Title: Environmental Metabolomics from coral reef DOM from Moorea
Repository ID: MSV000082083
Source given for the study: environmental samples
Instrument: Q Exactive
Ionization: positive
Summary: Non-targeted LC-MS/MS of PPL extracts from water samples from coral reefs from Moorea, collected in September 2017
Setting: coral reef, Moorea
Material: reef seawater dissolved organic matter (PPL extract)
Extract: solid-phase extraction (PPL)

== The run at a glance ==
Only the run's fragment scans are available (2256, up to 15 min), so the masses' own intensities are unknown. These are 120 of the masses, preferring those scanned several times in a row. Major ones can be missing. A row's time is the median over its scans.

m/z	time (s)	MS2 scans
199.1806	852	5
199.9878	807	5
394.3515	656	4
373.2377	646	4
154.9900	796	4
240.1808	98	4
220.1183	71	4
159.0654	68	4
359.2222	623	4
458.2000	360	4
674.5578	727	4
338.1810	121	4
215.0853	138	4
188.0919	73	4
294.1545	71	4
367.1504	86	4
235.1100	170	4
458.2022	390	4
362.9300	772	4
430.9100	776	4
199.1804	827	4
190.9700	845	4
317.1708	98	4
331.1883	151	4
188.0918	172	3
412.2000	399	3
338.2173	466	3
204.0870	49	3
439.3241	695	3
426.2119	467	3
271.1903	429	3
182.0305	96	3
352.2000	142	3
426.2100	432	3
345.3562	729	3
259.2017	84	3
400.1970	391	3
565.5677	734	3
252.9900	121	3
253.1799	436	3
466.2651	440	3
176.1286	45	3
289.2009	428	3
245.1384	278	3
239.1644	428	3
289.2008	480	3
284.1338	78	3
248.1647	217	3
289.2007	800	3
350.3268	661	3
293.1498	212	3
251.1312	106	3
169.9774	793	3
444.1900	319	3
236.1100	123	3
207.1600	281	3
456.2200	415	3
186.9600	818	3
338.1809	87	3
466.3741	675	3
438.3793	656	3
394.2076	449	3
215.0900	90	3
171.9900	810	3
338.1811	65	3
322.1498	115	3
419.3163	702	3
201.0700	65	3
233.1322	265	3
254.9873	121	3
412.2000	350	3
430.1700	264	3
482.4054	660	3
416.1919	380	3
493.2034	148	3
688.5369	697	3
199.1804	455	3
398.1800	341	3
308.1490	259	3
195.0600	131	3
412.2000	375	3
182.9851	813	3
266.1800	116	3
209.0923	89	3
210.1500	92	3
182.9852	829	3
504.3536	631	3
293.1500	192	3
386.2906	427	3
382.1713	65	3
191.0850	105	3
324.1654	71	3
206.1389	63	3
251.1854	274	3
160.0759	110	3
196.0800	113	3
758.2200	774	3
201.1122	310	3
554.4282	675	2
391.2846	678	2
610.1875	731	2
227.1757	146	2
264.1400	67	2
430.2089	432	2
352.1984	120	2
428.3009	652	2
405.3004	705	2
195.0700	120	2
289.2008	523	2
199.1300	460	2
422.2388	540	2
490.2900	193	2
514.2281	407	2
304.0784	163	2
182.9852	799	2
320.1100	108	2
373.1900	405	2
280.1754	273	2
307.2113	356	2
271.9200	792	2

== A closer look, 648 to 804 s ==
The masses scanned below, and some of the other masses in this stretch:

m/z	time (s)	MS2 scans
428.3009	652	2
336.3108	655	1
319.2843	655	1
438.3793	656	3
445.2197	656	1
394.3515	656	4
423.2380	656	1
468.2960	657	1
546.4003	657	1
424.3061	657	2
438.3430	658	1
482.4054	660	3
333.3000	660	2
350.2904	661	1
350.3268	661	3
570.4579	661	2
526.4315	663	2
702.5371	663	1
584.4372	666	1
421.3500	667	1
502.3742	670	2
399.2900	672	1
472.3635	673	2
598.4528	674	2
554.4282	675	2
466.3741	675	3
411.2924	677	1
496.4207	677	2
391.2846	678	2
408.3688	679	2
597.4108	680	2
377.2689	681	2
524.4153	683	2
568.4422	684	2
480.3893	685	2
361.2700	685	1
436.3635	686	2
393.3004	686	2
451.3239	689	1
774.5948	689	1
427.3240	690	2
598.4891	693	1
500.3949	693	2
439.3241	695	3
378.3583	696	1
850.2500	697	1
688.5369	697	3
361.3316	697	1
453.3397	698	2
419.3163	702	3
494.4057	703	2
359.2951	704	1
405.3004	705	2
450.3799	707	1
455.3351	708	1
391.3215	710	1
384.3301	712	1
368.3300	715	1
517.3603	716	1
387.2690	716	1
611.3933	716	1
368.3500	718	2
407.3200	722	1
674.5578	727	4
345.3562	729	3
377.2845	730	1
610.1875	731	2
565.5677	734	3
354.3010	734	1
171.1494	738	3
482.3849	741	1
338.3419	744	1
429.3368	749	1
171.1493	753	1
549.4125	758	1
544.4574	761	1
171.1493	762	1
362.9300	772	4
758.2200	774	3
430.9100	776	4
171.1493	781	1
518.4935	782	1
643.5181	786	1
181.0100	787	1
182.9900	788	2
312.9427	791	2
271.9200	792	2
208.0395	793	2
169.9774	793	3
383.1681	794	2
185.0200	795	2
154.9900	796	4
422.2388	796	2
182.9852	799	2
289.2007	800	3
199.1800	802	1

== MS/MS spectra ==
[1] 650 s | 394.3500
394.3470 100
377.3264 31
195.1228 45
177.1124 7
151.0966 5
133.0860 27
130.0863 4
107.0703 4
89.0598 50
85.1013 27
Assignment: Fragments with one fitting formula: 151.0966 C6H15O4+, 133.0860 C6H13O3+, 130.0863 C6H12NO2+, 107.0703 C4H11O3+, 89.0598 C4H9O2+, 85.1013 C6H13+. Commonly read as 133.0860 (polyethylene glycol unit), 89.0598 (polyethylene glycol unit), though other structures fit.

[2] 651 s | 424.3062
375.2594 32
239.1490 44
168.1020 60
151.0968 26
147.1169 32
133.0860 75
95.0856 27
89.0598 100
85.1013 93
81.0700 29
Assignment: Ion formula probably C24H42NO5+. Estimated probability 0.79.
Fragment ions:
  m/z 81.0700 C6H9+
  m/z 85.1013 C6H13+
  m/z 95.0856 C7H11+
  m/z 147.1169 C11H15+
  m/z 151.0968 C6H15O4+
  m/z 168.1020 C9H14NO2+

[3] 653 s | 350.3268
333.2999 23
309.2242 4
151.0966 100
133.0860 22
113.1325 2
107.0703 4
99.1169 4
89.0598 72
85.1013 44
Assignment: Tentatively 2-[2-(2-tridecoxyethoxy)ethoxy]ethanol, CCCCCCCCCCCCCOCCOCCOCCO or a related isomer (C19H40O4, [M+NH4]+). Estimated probability 0.57. Likely class: Organooxygen compounds.
Fragment ions:
  m/z 85.1013 C6H13+
  m/z 107.0703 C4H11O3+
  m/z 151.0966 C6H15O4+
  m/z 333.2999 C19H41O4+ (loss of NH3)

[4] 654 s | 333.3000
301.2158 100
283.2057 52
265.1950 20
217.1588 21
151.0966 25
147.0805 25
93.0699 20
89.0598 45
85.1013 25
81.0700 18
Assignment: Appears at about the same time as scan 3, and together they fit one molecule, C19H40O4, as [M+NH4]+ there and [M+H]+ here. That would make the ion C19H41O4+.

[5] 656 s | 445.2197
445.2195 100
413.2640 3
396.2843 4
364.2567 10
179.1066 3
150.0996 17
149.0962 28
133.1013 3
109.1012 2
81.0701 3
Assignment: The ion is C23H34NaO7+. Estimated probability 0.92.
Fragment ions:
  m/z 81.0701 C6H9+
  m/z 109.1012 C8H13+
  m/z 133.1013 C10H13+
  m/z 149.0962 C10H13O+
  m/z 179.1066 C11H15O2+
  m/z 445.2195 C23H34NaO7+ (precursor)

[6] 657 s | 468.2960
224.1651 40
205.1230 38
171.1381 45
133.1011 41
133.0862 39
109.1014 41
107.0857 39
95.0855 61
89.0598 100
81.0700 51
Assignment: The ion is C25H42NO7+. Estimated probability 0.90.
Fragment ions:
  m/z 81.0700 C6H9+
  m/z 95.0855 C7H11+
  m/z 107.0857 C8H11+
  m/z 109.1014 C8H13+
  m/z 133.1011 C10H13+
  m/z 171.1381 C10H19O2+
  m/z 205.1230 C13H17O2+
  m/z 224.1651 C13H22NO2+

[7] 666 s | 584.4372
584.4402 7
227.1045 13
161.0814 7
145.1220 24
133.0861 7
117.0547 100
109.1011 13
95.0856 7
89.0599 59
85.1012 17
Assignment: C29H62NO10+; most likely C29H58O10 as [M+NH4]+. No structure assigned. Estimated probability 0.97.
Structure candidates for C29H58O10 [M+NH4]+, most likely first:
  CCCCCCCCCCCCOCCOCCOCCOCCOCCOCCOCCOCC(=O)OC (0.11)
  not listed (0.89)
Fragment ions:
  m/z 85.1012 C6H13+
  m/z 89.0599 C4H9O2+
  m/z 95.0856 C7H11+
  m/z 109.1011 C8H13+
  m/z 117.0547 C5H9O3+
  m/z 133.0861 C6H13O3+
  m/z 145.1220 C8H17O2+
  m/z 161.0814 C7H13O4+
  m/z 584.4402 C29H62NO10+ (precursor)

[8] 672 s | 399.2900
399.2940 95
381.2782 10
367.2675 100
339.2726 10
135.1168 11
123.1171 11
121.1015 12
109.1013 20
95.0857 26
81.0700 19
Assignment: Precursor loses H2O to 381.2782. Fragments with one fitting formula: 135.1168 C10H15+, 123.1171 C9H15+, 121.1015 C9H13+, 109.1013 C8H13+, 95.0857 C7H11+, 81.0700 C6H9+.

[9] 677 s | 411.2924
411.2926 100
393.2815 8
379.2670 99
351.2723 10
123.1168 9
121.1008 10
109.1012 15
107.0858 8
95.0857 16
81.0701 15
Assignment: Ranked ion formulas (unconfirmed): C24H43O3S+, score 0.44. Precursor loses CH4O to 379.2670, C2H4O2 to 351.2723. Fragments with one fitting formula: 123.1168 C9H15+, 121.1008 C9H13+, 109.1012 C8H13+, 107.0858 C8H11+, 95.0857 C7H11+, 81.0701 C6H9+.

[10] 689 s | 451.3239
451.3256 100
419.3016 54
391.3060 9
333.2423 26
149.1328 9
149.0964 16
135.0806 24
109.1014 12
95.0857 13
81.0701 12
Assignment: Fragments with one fitting formula: 149.1328 C11H17+, 149.0964 C10H13O+, 135.0806 C9H11O+, 109.1014 C8H13+, 95.0857 C7H11+, 81.0701 C6H9+.

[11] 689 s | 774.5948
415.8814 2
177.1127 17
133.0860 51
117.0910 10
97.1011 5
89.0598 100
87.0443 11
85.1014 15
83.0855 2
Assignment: C39H84NO13+; most likely C39H80O13 as [M+NH4]+. No structure assigned. Estimated probability 0.98. Likely class: Organooxygen compounds.
Structure candidates for C39H80O13 [M+NH4]+, most likely first:
  CCCCCCCCCCCCCCCOCCOCCOCCOCCOCCOCCOCCOCCOCCOCCOCCOCCO (0.49)
  not listed (0.51)
Fragment ions:
  m/z 85.1014 C6H13+
  m/z 87.0443 C4H7O2+
  m/z 89.0598 C4H9O2+
  m/z 97.1011 C7H13+
  m/z 117.0910 C6H13O2+
  m/z 133.0860 C6H13O3+
  m/z 177.1127 C8H17O4+

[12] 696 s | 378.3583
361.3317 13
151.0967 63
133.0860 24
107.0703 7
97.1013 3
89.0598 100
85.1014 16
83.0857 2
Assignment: Tentatively 2-[2-(2-pentadecoxyethoxy)ethoxy]ethanol, CCCCCCCCCCCCCCCOCCOCCOCCO or a related isomer (C21H44O4, [M+NH4]+). Estimated probability 0.66. Likely class: Organooxygen compounds.
Fragment ions:
  m/z 85.1014 C6H13+
  m/z 107.0703 C4H11O3+
  m/z 151.0967 C6H15O4+
  m/z 361.3317 C21H45O4+ (loss of NH3)

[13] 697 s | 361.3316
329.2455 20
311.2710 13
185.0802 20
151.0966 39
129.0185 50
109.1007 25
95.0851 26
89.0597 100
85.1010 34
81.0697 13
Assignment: Comes out with scan 12, and the two masses fit one molecule, C21H44O4, as [M+NH4]+ there and [M+H]+ here. The ion is then C21H45O4+.
Structure candidates for C21H44O4 [M+H]+, most likely first:
  2-[2-(2-pentadecoxyethoxy)ethoxy]ethanol, CCCCCCCCCCCCCCCOCCOCCOCCO (0.27)
  not listed (0.73)
Fragment ions:
  m/z 81.0697 C6H9+
  m/z 85.1010 C6H13+
  m/z 95.0851 C7H11+
  m/z 109.1007 C8H13+
  m/z 151.0966 C6H15O4+

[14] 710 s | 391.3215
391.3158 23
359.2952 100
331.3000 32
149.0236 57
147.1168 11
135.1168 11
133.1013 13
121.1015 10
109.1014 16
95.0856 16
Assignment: The ion is C25H43O3+. Estimated probability 0.93.
Fragment ions:
  m/z 95.0856 C7H11+
  m/z 109.1014 C8H13+
  m/z 121.1015 C9H13+
  m/z 133.1013 C10H13+
  m/z 135.1168 C10H15+
  m/z 147.1168 C11H15+
  m/z 331.3000 C23H39O+ (loss of C2H4O2)
  m/z 359.2952 C24H39O2+ (loss of CH4O)

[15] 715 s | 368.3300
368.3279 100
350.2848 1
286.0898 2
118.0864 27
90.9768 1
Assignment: Ion formula probably C24H43NNa+. Another ion of the same compound would help confirm this.

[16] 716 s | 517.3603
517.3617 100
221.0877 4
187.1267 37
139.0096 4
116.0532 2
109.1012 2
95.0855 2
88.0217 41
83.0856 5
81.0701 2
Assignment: Fragments with one fitting formula: 95.0855 C7H11+, 83.0856 C6H11+, 81.0701 C6H9+.

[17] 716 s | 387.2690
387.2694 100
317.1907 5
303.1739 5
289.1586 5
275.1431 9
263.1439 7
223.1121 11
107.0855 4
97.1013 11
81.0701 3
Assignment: Level 4: C28H35O+.
Fragment ions:
  m/z 81.0701 C6H9+
  m/z 97.1013 C7H13+
  m/z 107.0855 C8H11+
  m/z 223.1121 C16H15O+
  m/z 263.1439 C19H19O+
  m/z 275.1431 C20H19O+
  m/z 289.1586 C21H21O+ (loss of C7H14)
  m/z 303.1739 C22H23O+ (loss of C6H12)
  m/z 317.1907 C23H25O+ (loss of C5H10)
  m/z 387.2694 C28H35O+ (precursor)

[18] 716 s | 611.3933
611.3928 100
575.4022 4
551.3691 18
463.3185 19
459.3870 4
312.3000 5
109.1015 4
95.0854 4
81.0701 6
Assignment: C35H56NaO7+; most likely C35H56O7 as [M+Na]+. No structure assigned. Estimated probability 0.94.
Fragment ions:
  m/z 81.0701 C6H9+
  m/z 95.0854 C7H11+
  m/z 109.1015 C8H13+
  m/z 463.3185 C29H44NaO3+
  m/z 551.3691 C33H52NaO5+ (loss of C2H4O2)
  m/z 611.3928 C35H56NaO7+ (precursor)

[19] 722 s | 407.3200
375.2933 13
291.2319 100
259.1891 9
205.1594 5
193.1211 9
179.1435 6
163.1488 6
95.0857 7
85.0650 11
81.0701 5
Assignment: Precursor loses CH4O to 375.2933. Fragments with one fitting formula: 163.1488 C12H19+, 95.0857 C7H11+, 85.0650 C5H9O+, 81.0701 C6H9+.

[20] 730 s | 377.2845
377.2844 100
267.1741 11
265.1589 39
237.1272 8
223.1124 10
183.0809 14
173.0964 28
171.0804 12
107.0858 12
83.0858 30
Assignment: The ion is C27H37O+. Estimated probability 1.00.
Fragment ions:
  m/z 83.0858 C6H11+
  m/z 107.0858 C8H11+
  m/z 171.0804 C12H11O+
  m/z 173.0964 C12H13O+
  m/z 183.0809 C13H11O+
  m/z 223.1124 C16H15O+
  m/z 237.1272 C17H17O+
  m/z 265.1589 C19H21O+
  m/z 267.1741 C19H23O+
  m/z 377.2844 C27H37O+ (precursor)

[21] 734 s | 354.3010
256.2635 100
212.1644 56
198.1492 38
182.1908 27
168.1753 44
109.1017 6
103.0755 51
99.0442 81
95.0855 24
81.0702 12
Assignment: C21H40NO3+; most likely C21H39NO3 as [M+H]+. No structure assigned. Estimated probability 0.84.
Fragment ions:
  m/z 81.0702 C6H9+
  m/z 95.0855 C7H11+
  m/z 99.0442 C5H7O2+
  m/z 103.0755 C5H11O2+
  m/z 109.1017 C8H13+
  m/z 168.1753 C11H22N+
  m/z 182.1908 C12H24N+
  m/z 198.1492 C11H20NO2+
  m/z 212.1644 C12H22NO2+
  m/z 256.2635 C16H34NO+ (loss of C5H6O2)

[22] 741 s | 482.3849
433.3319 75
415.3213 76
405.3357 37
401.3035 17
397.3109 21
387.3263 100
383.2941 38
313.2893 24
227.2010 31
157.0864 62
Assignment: C28H52NO5+; most likely C28H48O5 as [M+NH4]+. No structure assigned. Estimated probability 0.97.
Fragment ions:
  m/z 157.0864 C8H13O3+
  m/z 227.2010 C14H27O2+
  m/z 383.2941 C26H39O2+
  m/z 387.3263 C26H43O2+
  m/z 397.3109 C27H41O2+
  m/z 405.3357 C26H45O3+ (loss of C2H7NO2)
  m/z 415.3213 C27H43O3+
  m/z 433.3319 C27H45O4+

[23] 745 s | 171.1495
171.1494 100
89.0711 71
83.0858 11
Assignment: C9H19N2O+; most likely C9H18N2O as [M+H]+. No structure assigned. Estimated probability 0.94.
Structure candidates for C9H18N2O [M+H]+, most likely first:
  2-amino-N-cyclohexylpropanamide, CC(N)C(=O)NC1CCCCC1 (0.08)
  2-(methylamino)-N-(1-methylcyclopentyl)acetamide, CNCC(=O)NC1(C)CCCC1 (0.04)
  1-Cyclohexyl-3-ethylurea, CCNC(=O)NC1CCCCC1 (0.04)
  not listed (0.84)
Fragment ions:
  m/z 83.0858 C6H11+ (loss of C3H8N2O)
  m/z 89.0711 C3H9N2O+ (loss of C6H10)
  m/z 171.1494 C9H19N2O+ (precursor)

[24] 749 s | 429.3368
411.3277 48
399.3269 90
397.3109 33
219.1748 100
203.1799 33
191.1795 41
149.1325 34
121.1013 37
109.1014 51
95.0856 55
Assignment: The ion is C28H45O3+. Estimated probability 0.99.
Fragment ions:
  m/z 95.0856 C7H11+
  m/z 109.1014 C8H13+
  m/z 121.1013 C9H13+
  m/z 149.1325 C11H17+
  m/z 191.1795 C14H23+
  m/z 203.1799 C15H23+
  m/z 219.1748 C15H23O+
  m/z 397.3109 C27H41O2+ (loss of CH4O)
  m/z 399.3269 C27H43O2+ (loss of CH2O)
  m/z 411.3277 C28H43O2+ (loss of H2O)

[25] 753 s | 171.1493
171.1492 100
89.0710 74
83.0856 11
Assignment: C9H19N2O+; most likely C9H18N2O as [M+H]+. No structure assigned. Estimated probability 0.93.
Structure candidates for C9H18N2O [M+H]+, most likely first:
  2-amino-N-cyclohexylpropanamide, CC(N)C(=O)NC1CCCCC1 (0.08)
  2-(methylamino)-N-(1-methylcyclopentyl)acetamide, CNCC(=O)NC1(C)CCCC1 (0.04)
  1-Cyclohexyl-3-ethylurea, CCNC(=O)NC1CCCCC1 (0.04)
  not listed (0.84)
Fragment ions:
  m/z 83.0856 C6H11+ (loss of C3H8N2O)
  m/z 89.0710 C3H9N2O+ (loss of C6H10)
  m/z 171.1492 C9H19N2O+ (precursor)

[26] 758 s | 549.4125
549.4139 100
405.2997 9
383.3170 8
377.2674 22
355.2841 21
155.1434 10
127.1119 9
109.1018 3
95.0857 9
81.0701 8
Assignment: C31H58NaO6+; most likely C31H58O6 as [M+Na]+. No structure assigned. Estimated probability 0.92. Likely class: Glycerolipids.
Fragment ions:
  m/z 81.0701 C6H9+
  m/z 95.0857 C7H11+
  m/z 109.1018 C8H13+
  m/z 127.1119 C8H15O+
  m/z 155.1434 C10H19O+
  m/z 355.2841 C21H39O4+
  m/z 377.2674 C21H38NaO4+
  m/z 383.3170 C23H43O4+
  m/z 549.4139 C31H58NaO6+ (precursor)

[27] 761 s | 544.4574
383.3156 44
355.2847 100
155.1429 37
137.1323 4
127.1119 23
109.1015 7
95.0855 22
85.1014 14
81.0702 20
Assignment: Appears at about the same time as scan 26, and the two masses fit one molecule, C31H58O6, as [M+Na]+ there and [M+NH4]+ here. That would make the ion C31H62NO6+.
Fragment ions:
  m/z 81.0702 C6H9+
  m/z 85.1014 C6H13+
  m/z 95.0855 C7H11+
  m/z 109.1015 C8H13+
  m/z 127.1119 C8H15O+
  m/z 155.1429 C10H19O+
  m/z 355.2847 C21H39O4+
  m/z 383.3156 C23H43O4+

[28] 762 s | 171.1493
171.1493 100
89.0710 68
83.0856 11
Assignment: C9H19N2O+; most likely C9H18N2O as [M+H]+. No structure assigned. Estimated probability 0.94.
Structure candidates for C9H18N2O [M+H]+, most likely first:
  2-amino-N-cyclohexylpropanamide, CC(N)C(=O)NC1CCCCC1 (0.08)
  2-(methylamino)-N-(1-methylcyclopentyl)acetamide, CNCC(=O)NC1(C)CCCC1 (0.04)
  1-Cyclohexyl-3-ethylurea, CCNC(=O)NC1CCCCC1 (0.04)
  not listed (0.84)
Fragment ions:
  m/z 83.0856 C6H11+ (loss of C3H8N2O)
  m/z 89.0710 C3H9N2O+ (loss of C6H10)
  m/z 171.1493 C9H19N2O+ (precursor)

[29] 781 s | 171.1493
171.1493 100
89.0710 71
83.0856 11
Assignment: C9H19N2O+; most likely C9H18N2O as [M+H]+. No structure assigned. Estimated probability 0.93.
Structure candidates for C9H18N2O [M+H]+, most likely first:
  2-amino-N-cyclohexylpropanamide, CC(N)C(=O)NC1CCCCC1 (0.08)
  2-(methylamino)-N-(1-methylcyclopentyl)acetamide, CNCC(=O)NC1(C)CCCC1 (0.04)
  1-Cyclohexyl-3-ethylurea, CCNC(=O)NC1CCCCC1 (0.04)
  not listed (0.84)
Fragment ions:
  m/z 83.0856 C6H11+ (loss of C3H8N2O)
  m/z 89.0710 C3H9N2O+ (loss of C6H10)
  m/z 171.1493 C9H19N2O+ (precursor)

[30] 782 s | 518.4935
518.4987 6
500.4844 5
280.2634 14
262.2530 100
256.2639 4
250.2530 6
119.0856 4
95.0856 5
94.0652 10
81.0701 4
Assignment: C34H64NO2+; most likely C34H65NO3 as [M+H-H2O]+. No structure assigned. Estimated probability 0.95.
Fragment ions:
  m/z 81.0701 C6H9+
  m/z 94.0652 C6H8N+
  m/z 95.0856 C7H11+
  m/z 119.0856 C9H11+
  m/z 250.2530 C17H32N+
  m/z 262.2530 C18H32N+
  m/z 280.2634 C18H34NO+
  m/z 500.4844 C34H62NO+ (loss of H2O)
  m/z 518.4987 C34H64NO2+ (precursor)

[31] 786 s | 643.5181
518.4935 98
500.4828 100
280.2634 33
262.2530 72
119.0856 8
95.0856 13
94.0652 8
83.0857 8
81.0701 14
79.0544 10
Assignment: C36H72N2O5P+; most likely C36H71N2O5P as [M+H]+. No structure assigned. Estimated probability 0.72.
Structure candidates for C36H71N2O5P [M+H]+, most likely first:
  CCCCCCCCCC=CCCC=CC(O)C(COP(=O)(O)CCN)NC(=O)CCCCCCCCCCCCCCC (0.34)
  not listed (0.66)
Fragment ions:
  m/z 79.0544 C6H7+
  m/z 81.0701 C6H9+
  m/z 83.0857 C6H11+
  m/z 94.0652 C6H8N+
  m/z 95.0856 C7H11+
  m/z 119.0856 C9H11+
  m/z 262.2530 C18H32N+
  m/z 280.2634 C18H34NO+
  m/z 500.4828 C34H62NO+
  m/z 518.4935 C34H64NO2+

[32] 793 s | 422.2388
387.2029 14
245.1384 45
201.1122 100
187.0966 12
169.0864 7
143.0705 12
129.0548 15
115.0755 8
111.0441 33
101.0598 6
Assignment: C19H36NO9+; most likely C19H32O9 as [M+NH4]+. No structure assigned. Estimated probability 0.98.
Fragment ions:
  m/z 101.0598 C5H9O2+
  m/z 111.0441 C6H7O2+
  m/z 115.0755 C6H11O2+
  m/z 129.0548 C6H9O3+
  m/z 143.0705 C7H11O3+
  m/z 169.0864 C9H13O3+
  m/z 187.0966 C9H15O4+
  m/z 201.1122 C10H17O4+
  m/z 245.1384 C12H21O5+
  m/z 387.2029 C19H31O8+ (loss of H2O + NH3)

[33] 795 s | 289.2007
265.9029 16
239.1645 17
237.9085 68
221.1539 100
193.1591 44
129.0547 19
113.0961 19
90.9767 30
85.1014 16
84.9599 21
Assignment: The ion is C15H29O5+. Another ion of the same compound would help confirm this. Estimated probability 0.92.
Fragment ions:
  m/z 85.1014 C6H13+
  m/z 113.0961 C7H13O+
  m/z 129.0547 C6H9O3+
  m/z 193.1591 C13H21O+
  m/z 221.1539 C14H21O2+
  m/z 239.1645 C14H23O3+

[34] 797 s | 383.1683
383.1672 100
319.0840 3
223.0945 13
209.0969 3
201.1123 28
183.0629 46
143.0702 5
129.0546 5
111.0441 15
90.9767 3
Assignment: C17H28NaO8+; most likely C17H28O8 as [M+Na]+. No structure assigned. Estimated probability 0.97.
Fragment ions:
  m/z 111.0441 C6H7O2+
  m/z 129.0546 C6H9O3+
  m/z 143.0702 C7H11O3+
  m/z 183.0629 C7H12NaO4+
  m/z 201.1123 C10H17O4+
  m/z 209.0969 C15H13O+
  m/z 223.0945 C10H16NaO4+
  m/z 383.1672 C17H28NaO8+ (precursor)

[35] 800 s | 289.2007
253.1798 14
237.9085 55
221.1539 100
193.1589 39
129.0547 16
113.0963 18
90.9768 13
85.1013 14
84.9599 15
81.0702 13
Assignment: C15H29O5+; most likely C15H28O5 as [M+H]+. No structure assigned. Estimated probability 0.96.
Fragment ions:
  m/z 81.0702 C6H9+
  m/z 85.1013 C6H13+
  m/z 113.0963 C7H13O+
  m/z 129.0547 C6H9O3+
  m/z 193.1589 C13H21O+
  m/z 221.1539 C14H21O2+
  m/z 253.1798 C15H25O3+ (loss of 2 H2O)

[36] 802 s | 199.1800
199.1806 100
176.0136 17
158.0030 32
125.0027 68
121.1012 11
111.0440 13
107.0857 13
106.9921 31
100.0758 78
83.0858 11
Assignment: Fragments with one fitting formula: 100.0758 C5H10NO+, 83.0858 C6H11+.

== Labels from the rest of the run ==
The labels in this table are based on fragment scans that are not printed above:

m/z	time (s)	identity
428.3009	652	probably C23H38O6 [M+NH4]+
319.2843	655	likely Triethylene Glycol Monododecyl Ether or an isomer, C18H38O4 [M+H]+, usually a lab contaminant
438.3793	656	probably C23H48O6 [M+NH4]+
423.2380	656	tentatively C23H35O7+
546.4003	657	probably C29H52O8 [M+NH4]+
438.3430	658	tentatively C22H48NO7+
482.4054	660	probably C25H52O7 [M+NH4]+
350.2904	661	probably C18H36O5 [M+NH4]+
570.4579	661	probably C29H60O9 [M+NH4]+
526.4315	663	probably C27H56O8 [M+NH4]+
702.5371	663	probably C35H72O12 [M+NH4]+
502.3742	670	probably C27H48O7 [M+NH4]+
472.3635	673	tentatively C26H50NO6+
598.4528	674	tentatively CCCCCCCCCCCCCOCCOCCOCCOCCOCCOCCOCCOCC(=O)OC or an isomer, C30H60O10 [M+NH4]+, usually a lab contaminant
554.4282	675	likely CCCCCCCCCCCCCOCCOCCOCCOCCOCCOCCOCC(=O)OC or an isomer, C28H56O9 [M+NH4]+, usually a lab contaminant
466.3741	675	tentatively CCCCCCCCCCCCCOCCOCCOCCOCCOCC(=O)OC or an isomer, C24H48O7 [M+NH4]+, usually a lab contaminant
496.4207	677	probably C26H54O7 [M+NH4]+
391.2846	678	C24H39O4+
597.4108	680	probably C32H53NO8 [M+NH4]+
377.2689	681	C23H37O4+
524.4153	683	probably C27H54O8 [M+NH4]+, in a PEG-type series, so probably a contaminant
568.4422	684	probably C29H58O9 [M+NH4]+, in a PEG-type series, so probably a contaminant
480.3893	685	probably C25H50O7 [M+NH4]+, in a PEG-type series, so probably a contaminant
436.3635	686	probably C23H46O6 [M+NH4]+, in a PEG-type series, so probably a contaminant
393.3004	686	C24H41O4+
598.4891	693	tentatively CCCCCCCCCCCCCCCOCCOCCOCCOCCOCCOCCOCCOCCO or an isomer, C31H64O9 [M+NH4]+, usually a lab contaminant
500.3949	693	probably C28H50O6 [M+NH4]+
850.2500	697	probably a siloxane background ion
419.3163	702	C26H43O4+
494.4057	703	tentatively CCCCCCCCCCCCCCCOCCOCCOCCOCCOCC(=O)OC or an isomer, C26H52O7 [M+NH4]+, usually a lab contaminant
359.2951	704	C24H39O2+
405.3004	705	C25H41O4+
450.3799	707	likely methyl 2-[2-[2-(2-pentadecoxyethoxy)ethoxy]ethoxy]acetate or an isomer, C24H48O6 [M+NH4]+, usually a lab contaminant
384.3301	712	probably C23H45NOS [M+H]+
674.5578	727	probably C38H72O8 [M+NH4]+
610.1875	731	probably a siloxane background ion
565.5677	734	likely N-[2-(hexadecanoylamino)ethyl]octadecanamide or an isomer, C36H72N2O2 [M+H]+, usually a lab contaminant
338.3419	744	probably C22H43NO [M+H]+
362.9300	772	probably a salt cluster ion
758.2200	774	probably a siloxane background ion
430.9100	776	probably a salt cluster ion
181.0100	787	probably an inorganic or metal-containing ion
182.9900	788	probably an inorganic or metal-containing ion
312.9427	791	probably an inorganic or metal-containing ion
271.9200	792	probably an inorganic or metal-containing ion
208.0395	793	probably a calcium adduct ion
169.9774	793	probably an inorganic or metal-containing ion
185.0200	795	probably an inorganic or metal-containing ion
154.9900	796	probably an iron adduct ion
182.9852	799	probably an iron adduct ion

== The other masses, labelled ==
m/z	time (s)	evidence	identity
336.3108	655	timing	probably [M+NH4]+ of the molecule that gives 319.2843 (likely Triethylene Glycol Monododecyl Ether or an isomer), usually a lab contaminant
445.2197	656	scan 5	C23H34NaO7+
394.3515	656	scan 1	no label
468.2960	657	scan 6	C25H42NO7+
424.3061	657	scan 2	tentatively C24H42NO5+
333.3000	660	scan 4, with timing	probably [M+H]+ of the molecule that gives 350.3268 (tentatively 2-[2-(2-tridecoxyethoxy)ethoxy]ethanol or an isomer), usually a lab contaminant
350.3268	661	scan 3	tentatively 2-[2-(2-tridecoxyethoxy)ethoxy]ethanol or an isomer, C19H40O4 [M+NH4]+, usually a lab contaminant
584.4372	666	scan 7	probably C29H58O10 [M+NH4]+
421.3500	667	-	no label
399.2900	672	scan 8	no label
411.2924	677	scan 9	no label
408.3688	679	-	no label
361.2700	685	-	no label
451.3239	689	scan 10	no label
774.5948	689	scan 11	probably C39H80O13 [M+NH4]+
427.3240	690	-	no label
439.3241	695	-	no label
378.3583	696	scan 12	tentatively 2-[2-(2-pentadecoxyethoxy)ethoxy]ethanol or an isomer, C21H44O4 [M+NH4]+, usually a lab contaminant
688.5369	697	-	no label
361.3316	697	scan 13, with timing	probably [M+H]+ of the molecule that gives 378.3583 (tentatively 2-[2-(2-pentadecoxyethoxy)ethoxy]ethanol or an isomer), usually a lab contaminant
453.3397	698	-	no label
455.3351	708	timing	probably [M+Na]+ of the molecule that gives 450.3799 (C24H48O6), usually a lab contaminant
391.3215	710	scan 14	C25H43O3+
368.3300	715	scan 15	tentatively C24H43NNa+
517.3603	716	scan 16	no label
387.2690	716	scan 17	C28H35O+
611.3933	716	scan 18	probably C35H56O7 [M+Na]+
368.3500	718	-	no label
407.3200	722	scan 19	no label
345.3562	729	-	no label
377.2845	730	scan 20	C27H37O+
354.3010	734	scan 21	probably C21H39NO3 [M+H]+
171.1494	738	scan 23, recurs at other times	probably C9H18N2O [M+H]+ (perhaps background, or a peak's tail)
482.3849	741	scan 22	probably C28H48O5 [M+NH4]+
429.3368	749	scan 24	C28H45O3+
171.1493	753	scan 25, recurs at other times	probably C9H18N2O [M+H]+ (perhaps background, or a peak's tail)
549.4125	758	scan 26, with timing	probably [M+Na]+ of the molecule that gives 544.4574 (C31H58O6)
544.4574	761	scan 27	probably C31H58O6 [M+NH4]+
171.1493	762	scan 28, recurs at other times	probably C9H18N2O [M+H]+ (perhaps background, or a peak's tail)
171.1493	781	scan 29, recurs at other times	probably C9H18N2O [M+H]+ (perhaps background, or a peak's tail)
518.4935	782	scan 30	probably C34H65NO3 [M+H-H2O]+
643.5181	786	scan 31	probably C36H71N2O5P [M+H]+
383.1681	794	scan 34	probably C17H28O8 [M+Na]+
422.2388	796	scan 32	probably C19H32O9 [M+NH4]+
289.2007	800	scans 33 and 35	probably C15H28O5 [M+H]+
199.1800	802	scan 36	no label

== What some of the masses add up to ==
- At 655 s, 2 masses probably come from one molecule, likely Triethylene Glycol Monododecyl Ether or an isomer (C18H38O4), usually a lab contaminant: 319.2843 [M+H]+ and 336.3108 [M+NH4]+.
- At 661 s, 2 masses probably come from one molecule, tentatively 2-[2-(2-tridecoxyethoxy)ethoxy]ethanol or an isomer (C19H40O4), usually a lab contaminant: 350.3268 [M+NH4]+ and 333.3000 [M+H]+.
- At 696 s, 2 masses probably come from one molecule, tentatively 2-[2-(2-pentadecoxyethoxy)ethoxy]ethanol or an isomer (C21H44O4), usually a lab contaminant: 378.3583 [M+NH4]+ and 361.3316 [M+H]+.
- At 707 s, 2 masses probably come from one molecule, likely methyl 2-[2-[2-(2-pentadecoxyethoxy)ethoxy]ethoxy]acetate or an isomer (C24H48O6), usually a lab contaminant: 450.3799 [M+NH4]+ and 455.3351 [M+Na]+.
- At 761 s, 2 masses probably come from one molecule, C31H58O6: 544.4574 [M+NH4]+ and 549.4125 [M+Na]+.